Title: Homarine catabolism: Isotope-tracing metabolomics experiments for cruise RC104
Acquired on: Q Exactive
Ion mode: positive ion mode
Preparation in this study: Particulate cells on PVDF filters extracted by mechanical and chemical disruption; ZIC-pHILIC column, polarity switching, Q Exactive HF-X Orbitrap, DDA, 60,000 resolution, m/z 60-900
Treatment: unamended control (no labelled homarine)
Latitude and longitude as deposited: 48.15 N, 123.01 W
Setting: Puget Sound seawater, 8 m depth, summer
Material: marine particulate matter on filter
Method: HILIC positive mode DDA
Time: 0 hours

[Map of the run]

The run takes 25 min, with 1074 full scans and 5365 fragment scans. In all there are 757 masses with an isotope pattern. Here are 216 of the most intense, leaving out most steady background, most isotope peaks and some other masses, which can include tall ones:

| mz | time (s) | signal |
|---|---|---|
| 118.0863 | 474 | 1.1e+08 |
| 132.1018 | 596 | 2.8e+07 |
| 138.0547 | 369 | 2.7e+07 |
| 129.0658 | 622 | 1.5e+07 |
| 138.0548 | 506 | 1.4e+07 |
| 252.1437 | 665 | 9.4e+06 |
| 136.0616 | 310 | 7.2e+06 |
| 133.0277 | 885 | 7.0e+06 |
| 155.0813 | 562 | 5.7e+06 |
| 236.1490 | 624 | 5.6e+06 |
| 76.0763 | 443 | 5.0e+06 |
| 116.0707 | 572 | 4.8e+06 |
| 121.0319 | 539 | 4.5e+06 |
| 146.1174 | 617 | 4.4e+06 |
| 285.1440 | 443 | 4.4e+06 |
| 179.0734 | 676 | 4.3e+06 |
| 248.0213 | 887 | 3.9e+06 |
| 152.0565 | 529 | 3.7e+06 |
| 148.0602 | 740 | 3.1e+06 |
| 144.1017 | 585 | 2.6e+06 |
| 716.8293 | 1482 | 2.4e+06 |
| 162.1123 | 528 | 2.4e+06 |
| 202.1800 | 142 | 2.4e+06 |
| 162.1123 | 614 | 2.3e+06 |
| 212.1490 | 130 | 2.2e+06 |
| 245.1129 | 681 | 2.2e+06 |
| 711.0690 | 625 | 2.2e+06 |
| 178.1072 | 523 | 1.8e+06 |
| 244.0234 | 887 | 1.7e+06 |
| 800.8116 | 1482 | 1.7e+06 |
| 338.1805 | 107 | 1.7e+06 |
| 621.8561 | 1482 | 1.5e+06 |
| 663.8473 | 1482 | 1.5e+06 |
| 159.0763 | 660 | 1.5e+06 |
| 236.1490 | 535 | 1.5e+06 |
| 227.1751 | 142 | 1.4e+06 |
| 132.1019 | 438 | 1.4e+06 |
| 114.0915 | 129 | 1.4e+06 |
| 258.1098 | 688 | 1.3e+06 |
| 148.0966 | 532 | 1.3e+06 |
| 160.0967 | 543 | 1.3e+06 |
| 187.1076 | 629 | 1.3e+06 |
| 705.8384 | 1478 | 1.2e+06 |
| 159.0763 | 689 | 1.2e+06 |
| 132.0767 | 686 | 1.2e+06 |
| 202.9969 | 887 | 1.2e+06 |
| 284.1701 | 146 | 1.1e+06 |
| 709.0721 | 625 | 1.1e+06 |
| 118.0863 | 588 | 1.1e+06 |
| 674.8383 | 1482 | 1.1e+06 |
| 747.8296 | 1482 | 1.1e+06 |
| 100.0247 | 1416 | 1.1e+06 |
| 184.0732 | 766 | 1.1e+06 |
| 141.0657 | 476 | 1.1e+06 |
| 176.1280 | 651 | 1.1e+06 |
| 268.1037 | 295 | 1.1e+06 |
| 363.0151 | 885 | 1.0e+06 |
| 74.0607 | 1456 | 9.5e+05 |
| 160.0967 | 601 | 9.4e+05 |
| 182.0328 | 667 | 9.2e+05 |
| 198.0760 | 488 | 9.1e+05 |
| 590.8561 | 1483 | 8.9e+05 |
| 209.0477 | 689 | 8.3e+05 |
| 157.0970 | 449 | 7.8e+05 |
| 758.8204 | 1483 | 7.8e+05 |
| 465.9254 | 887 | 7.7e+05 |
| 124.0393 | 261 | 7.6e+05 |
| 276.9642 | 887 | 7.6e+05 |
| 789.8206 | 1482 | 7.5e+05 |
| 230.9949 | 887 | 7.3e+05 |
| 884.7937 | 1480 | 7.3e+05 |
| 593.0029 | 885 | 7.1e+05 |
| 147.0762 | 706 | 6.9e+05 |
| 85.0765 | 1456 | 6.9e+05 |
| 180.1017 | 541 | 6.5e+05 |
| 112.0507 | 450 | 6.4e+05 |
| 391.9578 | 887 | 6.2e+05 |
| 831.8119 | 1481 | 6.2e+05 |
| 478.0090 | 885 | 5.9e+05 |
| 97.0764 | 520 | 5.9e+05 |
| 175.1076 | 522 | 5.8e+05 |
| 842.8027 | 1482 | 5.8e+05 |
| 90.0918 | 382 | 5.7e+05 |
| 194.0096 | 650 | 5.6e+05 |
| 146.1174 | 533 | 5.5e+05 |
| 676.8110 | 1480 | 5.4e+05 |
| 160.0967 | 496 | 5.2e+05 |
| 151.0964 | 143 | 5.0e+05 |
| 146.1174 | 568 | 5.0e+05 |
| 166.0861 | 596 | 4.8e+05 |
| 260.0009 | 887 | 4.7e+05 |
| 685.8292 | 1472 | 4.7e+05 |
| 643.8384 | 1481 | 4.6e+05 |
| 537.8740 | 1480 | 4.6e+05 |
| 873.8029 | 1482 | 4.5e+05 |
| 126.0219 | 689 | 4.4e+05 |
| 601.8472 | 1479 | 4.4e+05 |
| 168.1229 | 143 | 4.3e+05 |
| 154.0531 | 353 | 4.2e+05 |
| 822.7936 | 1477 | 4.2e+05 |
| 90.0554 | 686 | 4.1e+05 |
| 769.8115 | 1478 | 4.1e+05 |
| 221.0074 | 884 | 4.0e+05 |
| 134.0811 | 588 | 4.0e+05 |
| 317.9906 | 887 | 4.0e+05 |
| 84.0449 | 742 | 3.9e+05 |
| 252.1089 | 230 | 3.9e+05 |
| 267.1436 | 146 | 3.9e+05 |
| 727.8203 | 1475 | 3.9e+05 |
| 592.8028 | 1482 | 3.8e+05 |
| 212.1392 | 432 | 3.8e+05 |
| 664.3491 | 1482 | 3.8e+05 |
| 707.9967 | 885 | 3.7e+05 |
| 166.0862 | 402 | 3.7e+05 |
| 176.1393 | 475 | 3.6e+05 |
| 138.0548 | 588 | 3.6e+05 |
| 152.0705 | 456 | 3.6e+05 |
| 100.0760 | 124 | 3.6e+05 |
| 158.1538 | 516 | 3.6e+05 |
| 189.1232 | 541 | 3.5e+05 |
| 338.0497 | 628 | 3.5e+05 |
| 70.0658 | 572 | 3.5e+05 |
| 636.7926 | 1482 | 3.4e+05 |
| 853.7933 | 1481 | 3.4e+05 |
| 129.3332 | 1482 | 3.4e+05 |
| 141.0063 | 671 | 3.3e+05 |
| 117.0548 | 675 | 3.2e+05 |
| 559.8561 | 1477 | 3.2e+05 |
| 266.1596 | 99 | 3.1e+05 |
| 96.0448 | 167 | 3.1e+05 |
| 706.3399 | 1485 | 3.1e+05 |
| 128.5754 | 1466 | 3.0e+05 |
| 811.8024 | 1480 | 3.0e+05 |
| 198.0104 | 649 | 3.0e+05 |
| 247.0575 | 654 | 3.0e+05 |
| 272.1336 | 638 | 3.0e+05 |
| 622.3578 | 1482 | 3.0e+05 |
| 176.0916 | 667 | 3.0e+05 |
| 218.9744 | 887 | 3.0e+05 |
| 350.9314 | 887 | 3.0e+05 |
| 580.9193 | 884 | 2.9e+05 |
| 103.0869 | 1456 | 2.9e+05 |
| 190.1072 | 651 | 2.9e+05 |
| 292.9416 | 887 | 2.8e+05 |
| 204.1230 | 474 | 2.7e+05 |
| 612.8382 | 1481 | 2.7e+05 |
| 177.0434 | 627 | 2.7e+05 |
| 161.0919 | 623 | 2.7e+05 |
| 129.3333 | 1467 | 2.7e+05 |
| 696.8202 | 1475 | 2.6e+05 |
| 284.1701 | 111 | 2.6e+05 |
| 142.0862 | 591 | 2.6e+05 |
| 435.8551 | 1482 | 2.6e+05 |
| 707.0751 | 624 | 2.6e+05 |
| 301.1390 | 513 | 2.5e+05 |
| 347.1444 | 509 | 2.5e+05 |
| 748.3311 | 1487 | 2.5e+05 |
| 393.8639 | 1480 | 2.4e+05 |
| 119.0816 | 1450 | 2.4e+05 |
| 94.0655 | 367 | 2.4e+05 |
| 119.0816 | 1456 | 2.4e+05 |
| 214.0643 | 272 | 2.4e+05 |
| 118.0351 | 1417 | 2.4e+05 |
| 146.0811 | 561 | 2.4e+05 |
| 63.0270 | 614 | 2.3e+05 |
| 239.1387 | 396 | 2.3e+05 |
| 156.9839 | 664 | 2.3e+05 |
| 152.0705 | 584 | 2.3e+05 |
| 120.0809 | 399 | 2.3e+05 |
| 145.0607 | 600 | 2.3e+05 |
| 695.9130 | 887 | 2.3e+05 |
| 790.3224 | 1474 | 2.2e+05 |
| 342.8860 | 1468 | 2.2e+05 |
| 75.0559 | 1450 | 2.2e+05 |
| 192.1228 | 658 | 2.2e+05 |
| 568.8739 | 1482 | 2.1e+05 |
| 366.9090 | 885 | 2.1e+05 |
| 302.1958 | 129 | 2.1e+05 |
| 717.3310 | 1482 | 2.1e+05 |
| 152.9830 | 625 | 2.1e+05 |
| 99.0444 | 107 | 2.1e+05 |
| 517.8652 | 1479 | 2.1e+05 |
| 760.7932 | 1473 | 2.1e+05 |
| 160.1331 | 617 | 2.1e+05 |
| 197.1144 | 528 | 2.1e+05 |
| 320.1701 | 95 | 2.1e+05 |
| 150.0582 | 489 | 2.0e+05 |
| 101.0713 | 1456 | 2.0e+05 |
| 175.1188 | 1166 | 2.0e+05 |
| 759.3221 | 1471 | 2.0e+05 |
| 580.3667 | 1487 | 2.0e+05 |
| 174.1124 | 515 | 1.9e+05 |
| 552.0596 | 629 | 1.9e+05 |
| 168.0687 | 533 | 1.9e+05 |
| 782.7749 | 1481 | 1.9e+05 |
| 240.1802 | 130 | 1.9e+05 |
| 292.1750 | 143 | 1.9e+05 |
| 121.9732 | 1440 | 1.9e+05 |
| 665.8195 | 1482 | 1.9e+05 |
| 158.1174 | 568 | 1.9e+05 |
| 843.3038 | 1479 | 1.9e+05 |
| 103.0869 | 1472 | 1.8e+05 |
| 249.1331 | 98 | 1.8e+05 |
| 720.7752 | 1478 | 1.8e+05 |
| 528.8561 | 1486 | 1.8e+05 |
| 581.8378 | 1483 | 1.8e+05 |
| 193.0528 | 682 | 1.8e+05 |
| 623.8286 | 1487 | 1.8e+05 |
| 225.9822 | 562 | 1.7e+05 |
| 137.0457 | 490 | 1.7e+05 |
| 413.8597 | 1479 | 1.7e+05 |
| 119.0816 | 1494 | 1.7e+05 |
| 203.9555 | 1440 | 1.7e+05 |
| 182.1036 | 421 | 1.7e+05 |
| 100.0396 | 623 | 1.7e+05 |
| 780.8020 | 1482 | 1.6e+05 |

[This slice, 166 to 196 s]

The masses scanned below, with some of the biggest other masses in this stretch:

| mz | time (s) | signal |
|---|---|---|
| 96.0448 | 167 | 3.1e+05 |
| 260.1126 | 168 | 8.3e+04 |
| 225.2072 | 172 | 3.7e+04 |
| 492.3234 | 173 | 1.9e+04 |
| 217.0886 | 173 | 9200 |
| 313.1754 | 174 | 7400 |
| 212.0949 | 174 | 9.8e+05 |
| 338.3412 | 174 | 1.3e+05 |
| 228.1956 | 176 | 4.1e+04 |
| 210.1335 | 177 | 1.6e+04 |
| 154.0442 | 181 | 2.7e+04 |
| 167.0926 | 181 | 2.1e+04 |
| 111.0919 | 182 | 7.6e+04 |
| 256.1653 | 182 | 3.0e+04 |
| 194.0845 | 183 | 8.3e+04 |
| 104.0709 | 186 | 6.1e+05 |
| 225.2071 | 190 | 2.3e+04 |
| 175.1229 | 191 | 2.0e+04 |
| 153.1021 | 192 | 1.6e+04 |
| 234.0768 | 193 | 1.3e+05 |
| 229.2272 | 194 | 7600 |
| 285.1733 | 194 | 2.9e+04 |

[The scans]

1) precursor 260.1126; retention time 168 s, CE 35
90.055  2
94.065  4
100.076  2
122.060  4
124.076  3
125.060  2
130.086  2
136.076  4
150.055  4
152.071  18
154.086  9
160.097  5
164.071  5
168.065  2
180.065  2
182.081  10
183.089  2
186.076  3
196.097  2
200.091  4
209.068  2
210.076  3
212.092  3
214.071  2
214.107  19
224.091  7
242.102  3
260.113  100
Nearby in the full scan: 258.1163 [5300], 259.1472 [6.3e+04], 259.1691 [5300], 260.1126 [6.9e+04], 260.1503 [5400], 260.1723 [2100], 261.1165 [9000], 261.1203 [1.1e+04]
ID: Ion C11H18NO6+, likely [M+H]+ of C11H17NO6; structure open.

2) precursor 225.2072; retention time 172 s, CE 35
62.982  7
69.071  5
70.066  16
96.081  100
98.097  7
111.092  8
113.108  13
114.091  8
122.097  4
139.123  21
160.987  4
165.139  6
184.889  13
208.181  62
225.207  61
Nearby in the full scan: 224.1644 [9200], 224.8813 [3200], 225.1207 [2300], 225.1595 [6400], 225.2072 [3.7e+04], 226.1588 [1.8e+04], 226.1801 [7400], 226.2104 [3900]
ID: Ion C12H25N4+, likely [M+H]+ of C12H24N4; structure open.
Ranked candidates for C12H24N4 [M+H]+:
- CC1CC2NC(C)NC3NC(C)CC(N1)C23 0.14
- 5,12-dimethyl-1,4,8,11-tetrazacyclotetradeca-4,11-diene, CC1=NCCNCCC(C)=NCCNCC1 0.10
- CC1CC2NC(C)CC3NC(C)CC(N1)N32 0.04
- other 0.72

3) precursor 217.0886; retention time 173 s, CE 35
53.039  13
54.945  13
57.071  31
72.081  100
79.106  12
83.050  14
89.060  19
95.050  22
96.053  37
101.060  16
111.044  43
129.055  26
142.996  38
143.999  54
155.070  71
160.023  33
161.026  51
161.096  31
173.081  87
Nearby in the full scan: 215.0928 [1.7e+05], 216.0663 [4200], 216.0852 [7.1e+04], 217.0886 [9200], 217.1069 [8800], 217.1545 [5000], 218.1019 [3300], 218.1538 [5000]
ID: Neutral losses: C4H8 to 161.026. Fragments with one fitting formula: 155.070 C8H11O3+, 129.055 C6H9O3+, 111.044 C6H7O2+, 95.050 C6H7O+, 89.060 C4H9O2+. Commonly read as 89.060 (polyethylene glycol unit), though other structures fit. The spectrum may be mixed.

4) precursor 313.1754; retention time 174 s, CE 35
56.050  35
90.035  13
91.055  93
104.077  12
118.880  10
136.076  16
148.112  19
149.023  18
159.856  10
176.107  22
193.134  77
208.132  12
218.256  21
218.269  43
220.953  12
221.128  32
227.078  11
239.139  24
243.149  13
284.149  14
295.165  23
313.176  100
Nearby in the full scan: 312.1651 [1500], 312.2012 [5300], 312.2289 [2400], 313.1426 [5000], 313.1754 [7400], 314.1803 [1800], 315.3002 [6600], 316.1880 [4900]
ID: Neutral losses: H2O to 295.165. Ion formula probably C15H25N2O5+.

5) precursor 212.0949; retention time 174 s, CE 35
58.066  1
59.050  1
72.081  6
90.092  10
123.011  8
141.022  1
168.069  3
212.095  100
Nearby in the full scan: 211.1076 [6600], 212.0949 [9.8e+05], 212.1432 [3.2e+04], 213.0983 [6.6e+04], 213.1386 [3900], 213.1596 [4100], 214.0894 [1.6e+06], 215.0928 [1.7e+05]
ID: Ion formula C7H18NO4S+; adduct and structure open.

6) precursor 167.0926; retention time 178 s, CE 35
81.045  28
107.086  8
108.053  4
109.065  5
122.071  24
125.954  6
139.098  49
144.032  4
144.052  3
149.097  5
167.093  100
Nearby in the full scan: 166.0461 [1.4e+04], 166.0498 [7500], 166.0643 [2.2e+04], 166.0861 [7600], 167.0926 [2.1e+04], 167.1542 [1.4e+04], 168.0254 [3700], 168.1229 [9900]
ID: Neutral losses: CO to 139.098, CH3NO to 122.071. Tentatively 4-amino-5-formamidomethyl-2-methylpyrimidine, Cc1ncc(CNC=O)c(N)n1 (C7H10N4O, [M+H]+). Likely class: Diazines. The spectrum may be mixed.
Ranked candidates for C7H10N4O [M+H]+:
- 4-amino-5-formamidomethyl-2-methylpyrimidine, Cc1ncc(CNC=O)c(N)n1 0.63
- N-[(Z)-3-(2-amino-1H-imidazol-5-yl)prop-2-enyl]formamide, Nc1ncc(C=CCNC=O)[nH]1 0.03
- other 0.34

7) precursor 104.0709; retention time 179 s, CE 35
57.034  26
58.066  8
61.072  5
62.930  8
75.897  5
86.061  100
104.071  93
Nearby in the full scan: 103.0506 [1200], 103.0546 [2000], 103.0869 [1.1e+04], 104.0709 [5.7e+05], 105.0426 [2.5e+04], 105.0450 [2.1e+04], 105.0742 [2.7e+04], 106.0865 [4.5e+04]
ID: Neutral losses: H2O to 86.061. [M+H]+ of C4H9NO2, probably 3-aminoisobutanoic acid, CC(CN)C(=O)O.
Ranked candidates for C4H9NO2 [M+H]+:
- 3-aminoisobutanoic acid, CC(CN)C(=O)O 0.80
- other 0.20

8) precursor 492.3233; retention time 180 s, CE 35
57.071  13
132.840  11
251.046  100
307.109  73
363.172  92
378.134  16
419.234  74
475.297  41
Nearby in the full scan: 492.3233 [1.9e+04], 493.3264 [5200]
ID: Neutral losses: NH3 to 475.297. Ion C28H47NO4P+, likely [M+NH4]+ of C28H43O4P; structure open.
Ranked candidates for C28H43O4P [M+NH4]+:
- bis(2,4-ditert-butylphenyl) hydrogen phosphate, CC(C)(C)c1ccc(OP(=O)(O)Oc2ccc(C(C)(C)C)cc2C(C)(C)C)c(C(C)(C)C)c1 0.54
- bis(2,6-ditert-butylphenyl) hydrogen phosphate, CC(C)(C)c1cccc(C(C)(C)C)c1OP(=O)(O)Oc1c(C(C)(C)C)cccc1C(C)(C)C 0.04
- bis(3,5-ditert-butylphenyl) hydrogen phosphate, CC(C)(C)c1cc(OP(=O)(O)Oc2cc(C(C)(C)C)cc(C(C)(C)C)c2)cc(C(C)(C)C)c1 0.03
- other 0.39

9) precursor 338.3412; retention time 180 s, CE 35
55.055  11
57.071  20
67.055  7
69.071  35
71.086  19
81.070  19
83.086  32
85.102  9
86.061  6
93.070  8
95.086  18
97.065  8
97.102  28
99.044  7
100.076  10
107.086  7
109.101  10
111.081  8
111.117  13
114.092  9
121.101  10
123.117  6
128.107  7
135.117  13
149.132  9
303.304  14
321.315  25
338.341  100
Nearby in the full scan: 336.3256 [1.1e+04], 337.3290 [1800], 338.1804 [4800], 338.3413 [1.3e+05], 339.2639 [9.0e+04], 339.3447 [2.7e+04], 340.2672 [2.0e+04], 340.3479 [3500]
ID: Neutral losses: NH3 to 321.315, H2O + NH3 to 303.304. Ion C22H44NO+, likely [M+H]+ of C22H43NO; structure open. Likely class: Fatty Acyls.

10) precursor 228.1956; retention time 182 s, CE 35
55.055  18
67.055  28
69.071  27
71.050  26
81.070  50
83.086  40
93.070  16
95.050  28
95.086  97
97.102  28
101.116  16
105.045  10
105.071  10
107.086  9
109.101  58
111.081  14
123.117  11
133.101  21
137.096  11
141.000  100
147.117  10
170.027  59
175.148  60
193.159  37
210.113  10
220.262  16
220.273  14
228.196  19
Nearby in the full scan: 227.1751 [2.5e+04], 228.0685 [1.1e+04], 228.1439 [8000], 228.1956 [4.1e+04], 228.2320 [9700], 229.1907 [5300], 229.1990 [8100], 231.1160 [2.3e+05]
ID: Neutral losses: H2O + NH3 to 193.159. Ion formula C13H26NO2+; adduct and structure open.

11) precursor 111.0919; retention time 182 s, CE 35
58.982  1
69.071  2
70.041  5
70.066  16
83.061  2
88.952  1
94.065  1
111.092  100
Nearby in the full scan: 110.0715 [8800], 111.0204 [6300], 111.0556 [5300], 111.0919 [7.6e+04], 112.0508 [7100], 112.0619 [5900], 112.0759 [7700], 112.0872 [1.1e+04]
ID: Ion formula C6H11N2+; adduct and structure open.

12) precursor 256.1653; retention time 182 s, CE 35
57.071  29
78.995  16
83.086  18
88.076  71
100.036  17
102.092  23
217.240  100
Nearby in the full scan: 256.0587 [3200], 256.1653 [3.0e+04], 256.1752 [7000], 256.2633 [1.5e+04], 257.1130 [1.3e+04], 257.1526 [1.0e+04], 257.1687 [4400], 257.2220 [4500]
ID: Ion formula C12H22N3O3+; adduct and structure open. This ion alone may not settle the call.

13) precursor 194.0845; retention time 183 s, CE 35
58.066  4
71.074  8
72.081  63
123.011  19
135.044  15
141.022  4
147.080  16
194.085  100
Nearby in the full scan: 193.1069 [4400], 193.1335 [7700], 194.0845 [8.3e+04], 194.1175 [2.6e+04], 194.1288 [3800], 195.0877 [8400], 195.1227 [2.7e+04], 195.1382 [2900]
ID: Ion formula probably C7H16NO3S+.

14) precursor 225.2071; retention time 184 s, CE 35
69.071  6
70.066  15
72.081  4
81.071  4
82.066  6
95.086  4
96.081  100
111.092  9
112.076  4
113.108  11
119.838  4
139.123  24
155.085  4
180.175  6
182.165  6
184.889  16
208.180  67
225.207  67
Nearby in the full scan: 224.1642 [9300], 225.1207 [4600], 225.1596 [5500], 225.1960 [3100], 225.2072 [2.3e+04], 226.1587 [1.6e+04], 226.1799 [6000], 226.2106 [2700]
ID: Neutral losses: NH3 to 208.180. Ion C12H25N4+, likely [M+H]+ of C12H24N4; structure open.
Ranked candidates for C12H24N4 [M+H]+:
- CC1CC2NC(C)NC3NC(C)CC(N1)C23 0.14
- 5,12-dimethyl-1,4,8,11-tetrazacyclotetradeca-4,11-diene, CC1=NCCNCCC(C)=NCCNCC1 0.10
- CC1CC2NC(C)CC3NC(C)CC(N1)N32 0.04
- other 0.72

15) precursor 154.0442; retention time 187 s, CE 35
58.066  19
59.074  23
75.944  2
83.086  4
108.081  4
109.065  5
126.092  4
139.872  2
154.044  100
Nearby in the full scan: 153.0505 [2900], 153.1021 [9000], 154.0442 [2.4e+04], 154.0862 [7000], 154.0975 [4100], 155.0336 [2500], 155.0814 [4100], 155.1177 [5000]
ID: Fragments with one fitting formula: 109.065 C7H9O+.

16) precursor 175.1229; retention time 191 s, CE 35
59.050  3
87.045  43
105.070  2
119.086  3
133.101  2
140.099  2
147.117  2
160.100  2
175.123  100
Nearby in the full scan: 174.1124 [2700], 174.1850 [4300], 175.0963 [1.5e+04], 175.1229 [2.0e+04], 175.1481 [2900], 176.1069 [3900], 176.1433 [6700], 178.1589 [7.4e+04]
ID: Ion formula C11H15N2+; adduct and structure open. This scan alone may not settle the call.

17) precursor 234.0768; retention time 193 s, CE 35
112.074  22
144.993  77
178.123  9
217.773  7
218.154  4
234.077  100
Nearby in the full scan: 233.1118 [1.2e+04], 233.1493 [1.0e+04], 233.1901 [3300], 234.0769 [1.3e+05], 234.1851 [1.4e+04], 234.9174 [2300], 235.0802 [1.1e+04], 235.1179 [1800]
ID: Tentatively C[N+](C)(CCO)CCCS(=O)(=O)[O-] (C7H17NO4S, [M+Na]+).
Ranked candidates for C7H17NO4S [M+Na]+:
- C[N+](C)(CCO)CCCS(=O)(=O)[O-] 0.53
- other 0.47

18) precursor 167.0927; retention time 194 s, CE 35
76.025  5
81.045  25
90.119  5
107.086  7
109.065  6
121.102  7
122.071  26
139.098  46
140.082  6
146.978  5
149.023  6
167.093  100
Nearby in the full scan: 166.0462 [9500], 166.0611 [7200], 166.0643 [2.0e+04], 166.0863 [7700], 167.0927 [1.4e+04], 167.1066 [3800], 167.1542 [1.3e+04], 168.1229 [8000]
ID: Neutral losses: CO to 139.098, CH3NO to 122.071. Tentatively 4-amino-5-formamidomethyl-2-methylpyrimidine, Cc1ncc(CNC=O)c(N)n1 (C7H10N4O, [M+H]+). The spectrum may be mixed.
Ranked candidates for C7H10N4O [M+H]+:
- 4-amino-5-formamidomethyl-2-methylpyrimidine, Cc1ncc(CNC=O)c(N)n1 0.62
- other 0.38

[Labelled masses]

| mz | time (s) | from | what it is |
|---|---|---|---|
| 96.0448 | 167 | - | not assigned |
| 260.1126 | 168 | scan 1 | probably C11H17NO6 [M+H]+ |
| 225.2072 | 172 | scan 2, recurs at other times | probably C12H24N4 [M+H]+ (perhaps background, or a peak's tail) |
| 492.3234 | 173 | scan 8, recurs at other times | probably C28H43O4P [M+NH4]+ (perhaps background, or a peak's tail) |
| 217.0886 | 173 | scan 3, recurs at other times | not assigned (perhaps background, or a peak's tail) |
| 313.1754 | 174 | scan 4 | tentatively C15H25N2O5+ |
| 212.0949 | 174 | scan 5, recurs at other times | C7H18NO4S+ (perhaps background, or a peak's tail) |
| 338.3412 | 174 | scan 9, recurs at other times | probably C22H43NO [M+H]+ (perhaps background, or a peak's tail) |
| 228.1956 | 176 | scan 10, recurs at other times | C13H26NO2+ (perhaps background, or a peak's tail) |
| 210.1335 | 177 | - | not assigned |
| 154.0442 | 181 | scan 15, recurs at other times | not assigned (perhaps background, or a peak's tail) |
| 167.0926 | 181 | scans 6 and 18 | tentatively 4-amino-5-formamidomethyl-2-methylpyrimidine, C7H10N4O [M+H]+ (the spectrum may be mixed) |
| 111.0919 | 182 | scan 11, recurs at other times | C6H11N2+ (perhaps background, or a peak's tail) |
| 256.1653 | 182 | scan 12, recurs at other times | probably C12H22N3O3+ (perhaps background, or a peak's tail) |
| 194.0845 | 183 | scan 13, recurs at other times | tentatively C7H16NO3S+ (perhaps background, or a peak's tail) |
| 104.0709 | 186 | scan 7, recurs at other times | likely 3-aminoisobutanoic acid, C4H9NO2 [M+H]+ (perhaps background, or a peak's tail) |
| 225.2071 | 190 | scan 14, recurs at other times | probably C12H24N4 [M+H]+ (perhaps background, or a peak's tail) |
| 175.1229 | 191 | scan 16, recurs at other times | probably C11H15N2+ (perhaps background, or a peak's tail) |
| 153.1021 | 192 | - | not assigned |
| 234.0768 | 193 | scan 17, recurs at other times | tentatively C[N+](C)(CCO)CCCS(=O)(=O)[O-], C7H17NO4S [M+Na]+, usually a lab contaminant (perhaps background, or a peak's tail) |
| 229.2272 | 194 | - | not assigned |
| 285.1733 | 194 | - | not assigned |